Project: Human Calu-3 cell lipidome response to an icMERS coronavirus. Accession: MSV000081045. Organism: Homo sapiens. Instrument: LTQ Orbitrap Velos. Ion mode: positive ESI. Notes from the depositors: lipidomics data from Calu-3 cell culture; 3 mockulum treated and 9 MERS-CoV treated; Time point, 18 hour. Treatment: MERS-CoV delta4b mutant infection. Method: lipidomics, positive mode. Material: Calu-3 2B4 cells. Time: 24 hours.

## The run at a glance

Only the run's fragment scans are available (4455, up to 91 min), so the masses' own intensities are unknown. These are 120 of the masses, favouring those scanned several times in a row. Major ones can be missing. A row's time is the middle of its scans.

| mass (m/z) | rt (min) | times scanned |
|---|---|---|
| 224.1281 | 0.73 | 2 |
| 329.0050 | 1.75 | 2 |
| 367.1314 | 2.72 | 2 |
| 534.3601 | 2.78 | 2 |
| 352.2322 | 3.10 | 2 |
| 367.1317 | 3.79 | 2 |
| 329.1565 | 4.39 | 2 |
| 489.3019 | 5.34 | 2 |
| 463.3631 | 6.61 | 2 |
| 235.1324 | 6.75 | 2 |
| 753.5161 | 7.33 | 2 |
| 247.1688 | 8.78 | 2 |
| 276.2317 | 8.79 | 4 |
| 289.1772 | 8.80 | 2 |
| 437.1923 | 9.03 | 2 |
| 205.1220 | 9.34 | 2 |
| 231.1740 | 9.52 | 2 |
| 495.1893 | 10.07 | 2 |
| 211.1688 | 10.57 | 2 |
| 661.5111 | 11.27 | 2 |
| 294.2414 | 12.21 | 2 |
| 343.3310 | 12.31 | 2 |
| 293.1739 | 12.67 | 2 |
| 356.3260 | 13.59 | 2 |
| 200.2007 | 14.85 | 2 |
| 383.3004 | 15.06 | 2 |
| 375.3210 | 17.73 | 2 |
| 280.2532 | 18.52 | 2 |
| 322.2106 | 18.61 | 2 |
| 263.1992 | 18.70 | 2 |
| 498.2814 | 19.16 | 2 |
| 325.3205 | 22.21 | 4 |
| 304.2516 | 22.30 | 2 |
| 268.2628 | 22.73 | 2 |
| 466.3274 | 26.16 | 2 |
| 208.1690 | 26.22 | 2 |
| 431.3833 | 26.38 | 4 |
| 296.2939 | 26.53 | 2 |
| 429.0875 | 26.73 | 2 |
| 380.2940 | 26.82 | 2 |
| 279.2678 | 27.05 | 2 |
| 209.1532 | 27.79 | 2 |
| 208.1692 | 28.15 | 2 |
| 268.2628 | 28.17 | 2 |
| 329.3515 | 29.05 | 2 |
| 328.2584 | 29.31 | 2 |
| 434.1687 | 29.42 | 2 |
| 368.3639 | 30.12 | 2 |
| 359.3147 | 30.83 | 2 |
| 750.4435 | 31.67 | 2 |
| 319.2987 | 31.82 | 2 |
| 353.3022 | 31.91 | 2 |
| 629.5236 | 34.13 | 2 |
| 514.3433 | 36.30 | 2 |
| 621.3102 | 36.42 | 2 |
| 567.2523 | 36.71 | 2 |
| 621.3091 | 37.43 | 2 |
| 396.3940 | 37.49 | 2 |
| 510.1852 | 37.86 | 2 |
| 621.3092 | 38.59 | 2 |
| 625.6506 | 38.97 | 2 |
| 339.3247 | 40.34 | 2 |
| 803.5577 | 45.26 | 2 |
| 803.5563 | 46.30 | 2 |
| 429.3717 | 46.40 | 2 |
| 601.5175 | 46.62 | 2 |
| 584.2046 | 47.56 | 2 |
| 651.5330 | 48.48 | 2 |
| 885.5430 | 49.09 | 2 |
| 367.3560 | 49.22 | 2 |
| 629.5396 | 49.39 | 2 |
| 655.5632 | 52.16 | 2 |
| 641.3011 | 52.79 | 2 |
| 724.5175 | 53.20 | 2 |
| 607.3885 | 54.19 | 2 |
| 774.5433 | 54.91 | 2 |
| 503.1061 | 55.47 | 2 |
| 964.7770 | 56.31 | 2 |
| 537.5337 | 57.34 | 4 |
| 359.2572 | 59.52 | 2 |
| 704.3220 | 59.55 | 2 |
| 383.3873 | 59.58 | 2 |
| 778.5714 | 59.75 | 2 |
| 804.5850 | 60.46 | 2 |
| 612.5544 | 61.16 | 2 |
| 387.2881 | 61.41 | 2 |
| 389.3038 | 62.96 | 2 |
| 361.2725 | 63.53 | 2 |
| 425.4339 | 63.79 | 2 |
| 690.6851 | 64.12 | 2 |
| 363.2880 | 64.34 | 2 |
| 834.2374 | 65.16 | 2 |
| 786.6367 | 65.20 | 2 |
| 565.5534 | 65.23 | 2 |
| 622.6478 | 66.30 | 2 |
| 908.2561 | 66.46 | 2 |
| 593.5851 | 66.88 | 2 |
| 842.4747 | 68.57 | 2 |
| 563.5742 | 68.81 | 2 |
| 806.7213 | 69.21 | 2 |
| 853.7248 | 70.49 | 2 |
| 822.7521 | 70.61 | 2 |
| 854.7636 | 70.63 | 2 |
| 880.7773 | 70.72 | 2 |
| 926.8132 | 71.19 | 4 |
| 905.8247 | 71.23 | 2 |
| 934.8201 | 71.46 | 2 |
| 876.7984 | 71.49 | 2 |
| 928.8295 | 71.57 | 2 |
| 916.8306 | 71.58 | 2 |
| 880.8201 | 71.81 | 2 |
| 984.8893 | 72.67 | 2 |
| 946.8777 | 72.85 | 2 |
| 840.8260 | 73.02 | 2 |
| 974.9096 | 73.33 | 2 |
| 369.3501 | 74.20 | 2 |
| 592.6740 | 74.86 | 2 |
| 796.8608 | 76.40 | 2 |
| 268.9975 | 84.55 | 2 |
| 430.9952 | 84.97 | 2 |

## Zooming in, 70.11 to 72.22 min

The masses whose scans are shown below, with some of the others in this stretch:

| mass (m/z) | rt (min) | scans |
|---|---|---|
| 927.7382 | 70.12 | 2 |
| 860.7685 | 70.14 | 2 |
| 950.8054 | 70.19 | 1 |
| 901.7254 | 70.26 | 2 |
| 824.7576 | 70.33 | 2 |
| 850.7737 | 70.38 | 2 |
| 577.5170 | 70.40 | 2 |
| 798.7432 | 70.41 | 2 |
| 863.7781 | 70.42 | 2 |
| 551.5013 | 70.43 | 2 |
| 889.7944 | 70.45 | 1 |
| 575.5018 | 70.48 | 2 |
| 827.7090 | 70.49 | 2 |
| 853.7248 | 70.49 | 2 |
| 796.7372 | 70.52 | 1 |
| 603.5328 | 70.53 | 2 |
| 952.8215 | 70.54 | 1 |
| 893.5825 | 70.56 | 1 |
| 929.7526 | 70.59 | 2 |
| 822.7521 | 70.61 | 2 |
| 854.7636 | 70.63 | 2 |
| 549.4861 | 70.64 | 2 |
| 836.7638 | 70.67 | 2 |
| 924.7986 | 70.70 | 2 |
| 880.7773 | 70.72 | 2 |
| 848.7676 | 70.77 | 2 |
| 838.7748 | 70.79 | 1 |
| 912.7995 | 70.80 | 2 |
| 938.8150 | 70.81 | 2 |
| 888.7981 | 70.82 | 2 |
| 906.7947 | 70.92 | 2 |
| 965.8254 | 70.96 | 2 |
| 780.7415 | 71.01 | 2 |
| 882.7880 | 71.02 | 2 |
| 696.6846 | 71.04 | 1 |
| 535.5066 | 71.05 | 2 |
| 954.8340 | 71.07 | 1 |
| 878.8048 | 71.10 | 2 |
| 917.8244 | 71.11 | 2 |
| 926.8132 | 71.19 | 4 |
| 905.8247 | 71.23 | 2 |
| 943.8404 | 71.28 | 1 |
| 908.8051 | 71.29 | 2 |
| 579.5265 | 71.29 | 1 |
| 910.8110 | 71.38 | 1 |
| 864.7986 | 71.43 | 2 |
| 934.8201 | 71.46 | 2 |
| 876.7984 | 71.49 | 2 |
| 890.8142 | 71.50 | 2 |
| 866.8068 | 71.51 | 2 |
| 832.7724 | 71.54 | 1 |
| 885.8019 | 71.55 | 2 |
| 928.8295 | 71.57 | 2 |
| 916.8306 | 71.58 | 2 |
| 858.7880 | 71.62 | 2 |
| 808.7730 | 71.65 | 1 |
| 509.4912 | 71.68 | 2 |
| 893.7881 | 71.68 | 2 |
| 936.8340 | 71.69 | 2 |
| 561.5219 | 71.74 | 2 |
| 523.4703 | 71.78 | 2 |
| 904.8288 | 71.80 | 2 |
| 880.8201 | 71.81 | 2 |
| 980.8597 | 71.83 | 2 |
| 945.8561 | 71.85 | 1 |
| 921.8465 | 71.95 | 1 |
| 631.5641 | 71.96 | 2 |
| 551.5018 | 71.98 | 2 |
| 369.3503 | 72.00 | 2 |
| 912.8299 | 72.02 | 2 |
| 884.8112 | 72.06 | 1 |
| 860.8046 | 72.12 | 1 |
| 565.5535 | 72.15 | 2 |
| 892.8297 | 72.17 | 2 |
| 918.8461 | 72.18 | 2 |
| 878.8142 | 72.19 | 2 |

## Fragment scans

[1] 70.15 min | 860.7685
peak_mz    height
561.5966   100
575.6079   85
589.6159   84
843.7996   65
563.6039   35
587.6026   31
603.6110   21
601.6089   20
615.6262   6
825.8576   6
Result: Best ion formula, uncertain: C54H102NO6+. A better scan would help confirm this.

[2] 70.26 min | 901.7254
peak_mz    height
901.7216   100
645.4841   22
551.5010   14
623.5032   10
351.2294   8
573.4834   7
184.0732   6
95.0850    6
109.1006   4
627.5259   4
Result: Best ion formula, uncertain: C57H98NaO6+.
Peaks: 95.0850 C7H11+; 109.1006 C8H13+; 351.2294 C22H32NaO2+; 573.4834 C35H66NaO4+; 623.5032 C41H67O4+; 645.4841 C41H66NaO4+; 901.7216 C57H98NaO6+ (precursor)

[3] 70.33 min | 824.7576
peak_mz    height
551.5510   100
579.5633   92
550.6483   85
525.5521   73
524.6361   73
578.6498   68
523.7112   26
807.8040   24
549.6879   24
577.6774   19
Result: Best ion formula, uncertain: C51H100NO6+. What was isolated is the M+2 isotope of that ion.

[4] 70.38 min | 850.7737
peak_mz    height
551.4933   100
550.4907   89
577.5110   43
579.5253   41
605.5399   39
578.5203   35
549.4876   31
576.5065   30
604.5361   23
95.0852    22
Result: Best ion formula, uncertain: C53H102NO6+. What was isolated is the M+2 isotope of that ion.

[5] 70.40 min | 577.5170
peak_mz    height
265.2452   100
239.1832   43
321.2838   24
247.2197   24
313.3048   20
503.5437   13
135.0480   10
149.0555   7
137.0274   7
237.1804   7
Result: Best ion formula, uncertain: C37H69O4+. A better scan would help confirm this.

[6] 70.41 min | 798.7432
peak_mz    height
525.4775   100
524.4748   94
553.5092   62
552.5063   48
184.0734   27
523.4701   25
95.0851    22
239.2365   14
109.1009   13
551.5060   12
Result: Best ion formula, uncertain: C49H98NO6+. What was isolated is the M+2 isotope of that ion.

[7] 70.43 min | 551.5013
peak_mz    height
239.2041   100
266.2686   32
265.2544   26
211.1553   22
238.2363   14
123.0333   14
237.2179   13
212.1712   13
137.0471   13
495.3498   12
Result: The ion is C35H67O4+. A better scan would help confirm this.

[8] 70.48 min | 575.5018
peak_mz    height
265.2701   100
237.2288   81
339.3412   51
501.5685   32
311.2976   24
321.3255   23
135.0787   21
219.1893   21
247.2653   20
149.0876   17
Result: Best ion formula, uncertain: C37H67O4+. A better scan would help confirm this.

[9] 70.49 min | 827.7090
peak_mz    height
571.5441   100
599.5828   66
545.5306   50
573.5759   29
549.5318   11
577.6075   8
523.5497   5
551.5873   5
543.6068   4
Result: Likely formula C51H96O6 ([M+Na]+, ion C51H96NaO6+). (p = 0.88). Class: Glycerolipids. A better scan would help confirm this.
Peaks: 545.5306 C37H69O2+; 571.5441 C39H71O2+

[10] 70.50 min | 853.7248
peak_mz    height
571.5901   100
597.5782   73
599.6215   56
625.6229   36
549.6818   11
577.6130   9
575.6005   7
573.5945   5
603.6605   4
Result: The ion is C53H98NaO6+. A better scan would help confirm this.

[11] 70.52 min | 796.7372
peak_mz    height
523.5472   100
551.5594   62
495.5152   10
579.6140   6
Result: Best ion formula, uncertain: C49H98NO6+. A better scan would help confirm this.

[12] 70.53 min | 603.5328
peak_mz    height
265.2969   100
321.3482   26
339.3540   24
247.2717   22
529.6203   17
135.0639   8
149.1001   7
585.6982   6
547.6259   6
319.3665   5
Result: The ion is C39H71O4+. A better scan would help confirm this.

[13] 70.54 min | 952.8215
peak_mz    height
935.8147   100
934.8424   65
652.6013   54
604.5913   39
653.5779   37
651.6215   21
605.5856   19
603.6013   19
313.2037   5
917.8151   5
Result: Best ion formula, uncertain: C61H108NO6+. What was isolated is the M+2 isotope of that ion.

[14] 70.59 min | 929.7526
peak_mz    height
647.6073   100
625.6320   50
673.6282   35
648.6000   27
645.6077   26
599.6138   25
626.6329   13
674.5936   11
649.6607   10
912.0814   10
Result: Best ion formula, uncertain: C59H102NaO6+.
Peaks: 599.6138 C42H79O+; 647.6073 C44H80NaO+; 673.6282 C48H81O+; 674.5936 C45H79NaO2+•

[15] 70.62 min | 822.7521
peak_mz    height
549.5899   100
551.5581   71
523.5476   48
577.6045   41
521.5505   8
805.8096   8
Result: Best ion formula, uncertain: C51H100NO6+. A better scan would help confirm this.

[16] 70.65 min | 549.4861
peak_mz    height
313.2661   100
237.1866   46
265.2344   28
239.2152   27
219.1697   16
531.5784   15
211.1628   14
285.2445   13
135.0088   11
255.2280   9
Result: Best ion formula, uncertain: C35H65O4+. A better scan would help confirm this.

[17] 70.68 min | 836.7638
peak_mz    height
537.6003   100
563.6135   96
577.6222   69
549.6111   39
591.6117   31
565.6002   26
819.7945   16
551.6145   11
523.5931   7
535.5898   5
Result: The ion is C52H102NO6+. A better scan would help confirm this.

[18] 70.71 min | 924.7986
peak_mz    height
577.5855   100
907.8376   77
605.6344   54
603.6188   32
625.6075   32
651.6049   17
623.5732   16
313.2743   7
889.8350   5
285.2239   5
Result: The ion is C59H106NO6+. Much of the strong signal is not assigned to this ion.

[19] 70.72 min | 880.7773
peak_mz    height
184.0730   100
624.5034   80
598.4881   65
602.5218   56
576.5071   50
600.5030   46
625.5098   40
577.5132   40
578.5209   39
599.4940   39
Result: No confident formula. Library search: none.

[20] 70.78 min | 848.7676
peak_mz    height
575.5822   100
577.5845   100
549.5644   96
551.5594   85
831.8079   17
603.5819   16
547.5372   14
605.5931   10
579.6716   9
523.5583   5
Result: Best ion formula, uncertain: C53H102NO6+. A better scan would help confirm this.

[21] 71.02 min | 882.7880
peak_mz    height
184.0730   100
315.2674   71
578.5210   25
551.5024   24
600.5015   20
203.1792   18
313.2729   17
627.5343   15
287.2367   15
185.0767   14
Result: No confident formula. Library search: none.

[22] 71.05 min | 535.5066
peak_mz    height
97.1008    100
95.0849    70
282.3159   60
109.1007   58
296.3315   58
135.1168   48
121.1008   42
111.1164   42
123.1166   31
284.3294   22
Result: Small ions: 135.1168 C10H15+, 123.1166 C9H15+, 121.1008 C9H13+, 111.1164 C8H15+, 109.1007 C8H13+, 97.1008 C7H13+, 95.0849 C7H11+. No confident formula. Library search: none.

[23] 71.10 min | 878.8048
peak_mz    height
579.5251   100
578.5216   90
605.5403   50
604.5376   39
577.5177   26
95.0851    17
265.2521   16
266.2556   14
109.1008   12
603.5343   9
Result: Small ions: 109.1008 C8H13+, 95.0851 C7H11+. No confident formula. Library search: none.

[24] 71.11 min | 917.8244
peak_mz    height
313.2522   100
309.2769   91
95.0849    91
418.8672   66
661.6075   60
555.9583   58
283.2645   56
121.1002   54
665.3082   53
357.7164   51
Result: Best ion formula, uncertain: C57H109N2O6+. A better scan would help confirm this.

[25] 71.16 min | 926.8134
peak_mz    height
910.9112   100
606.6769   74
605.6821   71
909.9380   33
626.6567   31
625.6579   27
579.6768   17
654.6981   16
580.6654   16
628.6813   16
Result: Best ion formula, uncertain: C59H108NO6+.

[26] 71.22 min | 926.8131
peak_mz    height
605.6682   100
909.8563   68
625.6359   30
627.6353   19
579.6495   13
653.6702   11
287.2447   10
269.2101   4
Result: The ion is C59H108NO6+. A better scan would help confirm this.

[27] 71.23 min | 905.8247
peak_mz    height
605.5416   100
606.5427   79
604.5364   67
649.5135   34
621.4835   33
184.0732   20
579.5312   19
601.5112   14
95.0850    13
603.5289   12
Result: Best ion formula, uncertain: C56H109N2O6+. This ion alone may not settle the call. (p = 0.58).
Peaks: 95.0850 C7H11+; 579.5312 C37H71O4+; 603.5289 C34H71N2O6+; 606.5427 C38H72NO4+

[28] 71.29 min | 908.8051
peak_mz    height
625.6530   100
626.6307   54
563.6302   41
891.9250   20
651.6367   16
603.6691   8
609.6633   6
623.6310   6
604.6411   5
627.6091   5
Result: Best ion formula, uncertain: C59H106NO5+. This ion alone may not settle the call.

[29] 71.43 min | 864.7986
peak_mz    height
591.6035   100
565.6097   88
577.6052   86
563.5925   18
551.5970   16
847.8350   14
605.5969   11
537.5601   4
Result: The ion is C54H106NO6+. A better scan would help confirm this.

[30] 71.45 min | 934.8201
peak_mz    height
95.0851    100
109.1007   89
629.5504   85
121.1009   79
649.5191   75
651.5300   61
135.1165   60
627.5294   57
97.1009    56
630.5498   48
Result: Small ions: 135.1165 C10H15+, 121.1009 C9H13+, 109.1007 C8H13+, 97.1009 C7H13+, 95.0851 C7H11+. No confident formula. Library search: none.

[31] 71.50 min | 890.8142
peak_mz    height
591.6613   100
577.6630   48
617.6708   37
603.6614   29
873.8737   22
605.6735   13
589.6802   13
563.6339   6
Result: The ion is C56H108NO6+. A better scan would help confirm this.

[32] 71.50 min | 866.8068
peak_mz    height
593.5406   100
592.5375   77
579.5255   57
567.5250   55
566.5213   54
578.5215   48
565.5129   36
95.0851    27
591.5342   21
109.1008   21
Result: Best ion formula, uncertain: C54H106NO6+. What was isolated is the M+2 isotope of that ion.

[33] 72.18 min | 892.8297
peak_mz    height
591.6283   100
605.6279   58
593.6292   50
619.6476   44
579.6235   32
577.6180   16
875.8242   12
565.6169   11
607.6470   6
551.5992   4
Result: Best ion formula, uncertain: C56H110NO6+. A better scan would help confirm this.

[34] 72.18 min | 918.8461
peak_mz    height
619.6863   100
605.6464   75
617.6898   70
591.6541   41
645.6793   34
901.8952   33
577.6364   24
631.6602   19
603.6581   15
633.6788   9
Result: Best ion formula, uncertain: C58H112NO6+.

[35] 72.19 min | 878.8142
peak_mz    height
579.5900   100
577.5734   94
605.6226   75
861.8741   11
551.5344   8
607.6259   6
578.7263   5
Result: Best ion formula, uncertain: C55H108NO6+. A better scan would help confirm this.

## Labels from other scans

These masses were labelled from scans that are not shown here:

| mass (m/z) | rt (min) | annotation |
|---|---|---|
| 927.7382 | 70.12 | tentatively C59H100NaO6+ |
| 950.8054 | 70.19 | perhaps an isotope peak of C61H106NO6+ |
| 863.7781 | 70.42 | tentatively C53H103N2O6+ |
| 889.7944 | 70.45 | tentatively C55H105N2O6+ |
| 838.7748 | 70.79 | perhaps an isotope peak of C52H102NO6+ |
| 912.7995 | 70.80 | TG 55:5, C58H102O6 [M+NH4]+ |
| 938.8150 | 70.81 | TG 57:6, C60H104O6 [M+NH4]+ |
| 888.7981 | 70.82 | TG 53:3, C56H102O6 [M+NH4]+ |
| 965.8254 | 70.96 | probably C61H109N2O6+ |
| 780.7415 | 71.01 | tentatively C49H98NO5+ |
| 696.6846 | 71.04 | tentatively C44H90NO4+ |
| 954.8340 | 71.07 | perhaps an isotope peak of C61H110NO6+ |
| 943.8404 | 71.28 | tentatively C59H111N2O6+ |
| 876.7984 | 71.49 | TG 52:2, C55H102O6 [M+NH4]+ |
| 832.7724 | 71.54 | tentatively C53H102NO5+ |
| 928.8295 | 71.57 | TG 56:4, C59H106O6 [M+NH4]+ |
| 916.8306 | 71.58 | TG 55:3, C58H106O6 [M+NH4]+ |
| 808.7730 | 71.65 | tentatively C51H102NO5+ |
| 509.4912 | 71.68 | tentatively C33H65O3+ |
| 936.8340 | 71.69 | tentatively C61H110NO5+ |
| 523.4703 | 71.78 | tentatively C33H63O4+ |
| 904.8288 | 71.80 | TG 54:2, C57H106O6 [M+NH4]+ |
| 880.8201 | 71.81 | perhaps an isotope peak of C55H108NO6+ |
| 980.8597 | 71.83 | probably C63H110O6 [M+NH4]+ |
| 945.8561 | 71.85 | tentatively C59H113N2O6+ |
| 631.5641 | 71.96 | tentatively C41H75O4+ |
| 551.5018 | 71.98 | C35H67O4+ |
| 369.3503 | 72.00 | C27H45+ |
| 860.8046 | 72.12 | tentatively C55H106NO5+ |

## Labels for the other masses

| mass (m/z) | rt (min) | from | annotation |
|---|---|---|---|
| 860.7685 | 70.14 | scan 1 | tentatively C54H102NO6+ |
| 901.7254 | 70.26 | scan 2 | tentatively C57H98NaO6+ |
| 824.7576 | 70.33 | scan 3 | perhaps an isotope peak of C51H100NO6+ |
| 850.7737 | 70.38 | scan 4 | perhaps an isotope peak of C53H102NO6+ |
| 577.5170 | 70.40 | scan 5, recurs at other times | tentatively C37H69O4+ (perhaps background, or a peak's tail) |
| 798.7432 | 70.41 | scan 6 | perhaps an isotope peak of C49H98NO6+ |
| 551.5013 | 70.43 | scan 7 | probably C35H67O4+ |
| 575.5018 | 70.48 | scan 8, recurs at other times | tentatively C37H67O4+ (perhaps background, or a peak's tail) |
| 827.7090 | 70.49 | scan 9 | probably C51H96O6 [M+Na]+ |
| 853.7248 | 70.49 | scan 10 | probably C53H98NaO6+ |
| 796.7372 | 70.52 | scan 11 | tentatively C49H98NO6+ |
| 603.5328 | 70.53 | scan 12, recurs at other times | probably C39H71O4+ (perhaps background, or a peak's tail) |
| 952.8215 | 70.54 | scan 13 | perhaps an isotope peak of C61H108NO6+ |
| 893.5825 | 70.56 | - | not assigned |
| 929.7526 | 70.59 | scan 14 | tentatively C59H102NaO6+ |
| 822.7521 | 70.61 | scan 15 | tentatively C51H100NO6+ |
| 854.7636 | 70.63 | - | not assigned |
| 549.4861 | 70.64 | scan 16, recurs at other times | tentatively C35H65O4+ (perhaps background, or a peak's tail) |
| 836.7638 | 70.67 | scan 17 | probably C52H102NO6+ |
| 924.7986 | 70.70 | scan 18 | probably C59H106NO6+ (the spectrum may be mixed) |
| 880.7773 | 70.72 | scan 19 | not assigned |
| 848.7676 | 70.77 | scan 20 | tentatively C53H102NO6+ |
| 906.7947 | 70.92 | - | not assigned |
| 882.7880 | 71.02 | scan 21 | not assigned |
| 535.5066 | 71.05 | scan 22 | not assigned |
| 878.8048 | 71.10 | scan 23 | not assigned |
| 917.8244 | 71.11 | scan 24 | tentatively C57H109N2O6+ |
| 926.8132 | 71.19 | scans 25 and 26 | tentatively C59H108NO6+ |
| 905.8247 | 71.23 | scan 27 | tentatively C56H109N2O6+ |
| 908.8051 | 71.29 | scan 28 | tentatively C59H106NO5+ |
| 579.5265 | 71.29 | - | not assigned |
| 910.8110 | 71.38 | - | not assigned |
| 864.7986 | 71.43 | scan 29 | probably C54H106NO6+ |
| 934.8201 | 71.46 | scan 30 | not assigned |
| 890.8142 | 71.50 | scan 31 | probably C56H108NO6+ |
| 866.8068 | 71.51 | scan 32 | perhaps an isotope peak of C54H106NO6+ |
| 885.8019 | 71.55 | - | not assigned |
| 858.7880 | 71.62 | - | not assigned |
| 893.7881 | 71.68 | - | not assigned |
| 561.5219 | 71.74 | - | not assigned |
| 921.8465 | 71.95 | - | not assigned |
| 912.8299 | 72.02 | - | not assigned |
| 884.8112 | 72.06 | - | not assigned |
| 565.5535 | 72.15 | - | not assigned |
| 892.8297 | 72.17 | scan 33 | tentatively C56H110NO6+ |
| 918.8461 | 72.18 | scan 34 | tentatively C58H112NO6+ |
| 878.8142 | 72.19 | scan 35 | tentatively C55H108NO6+ |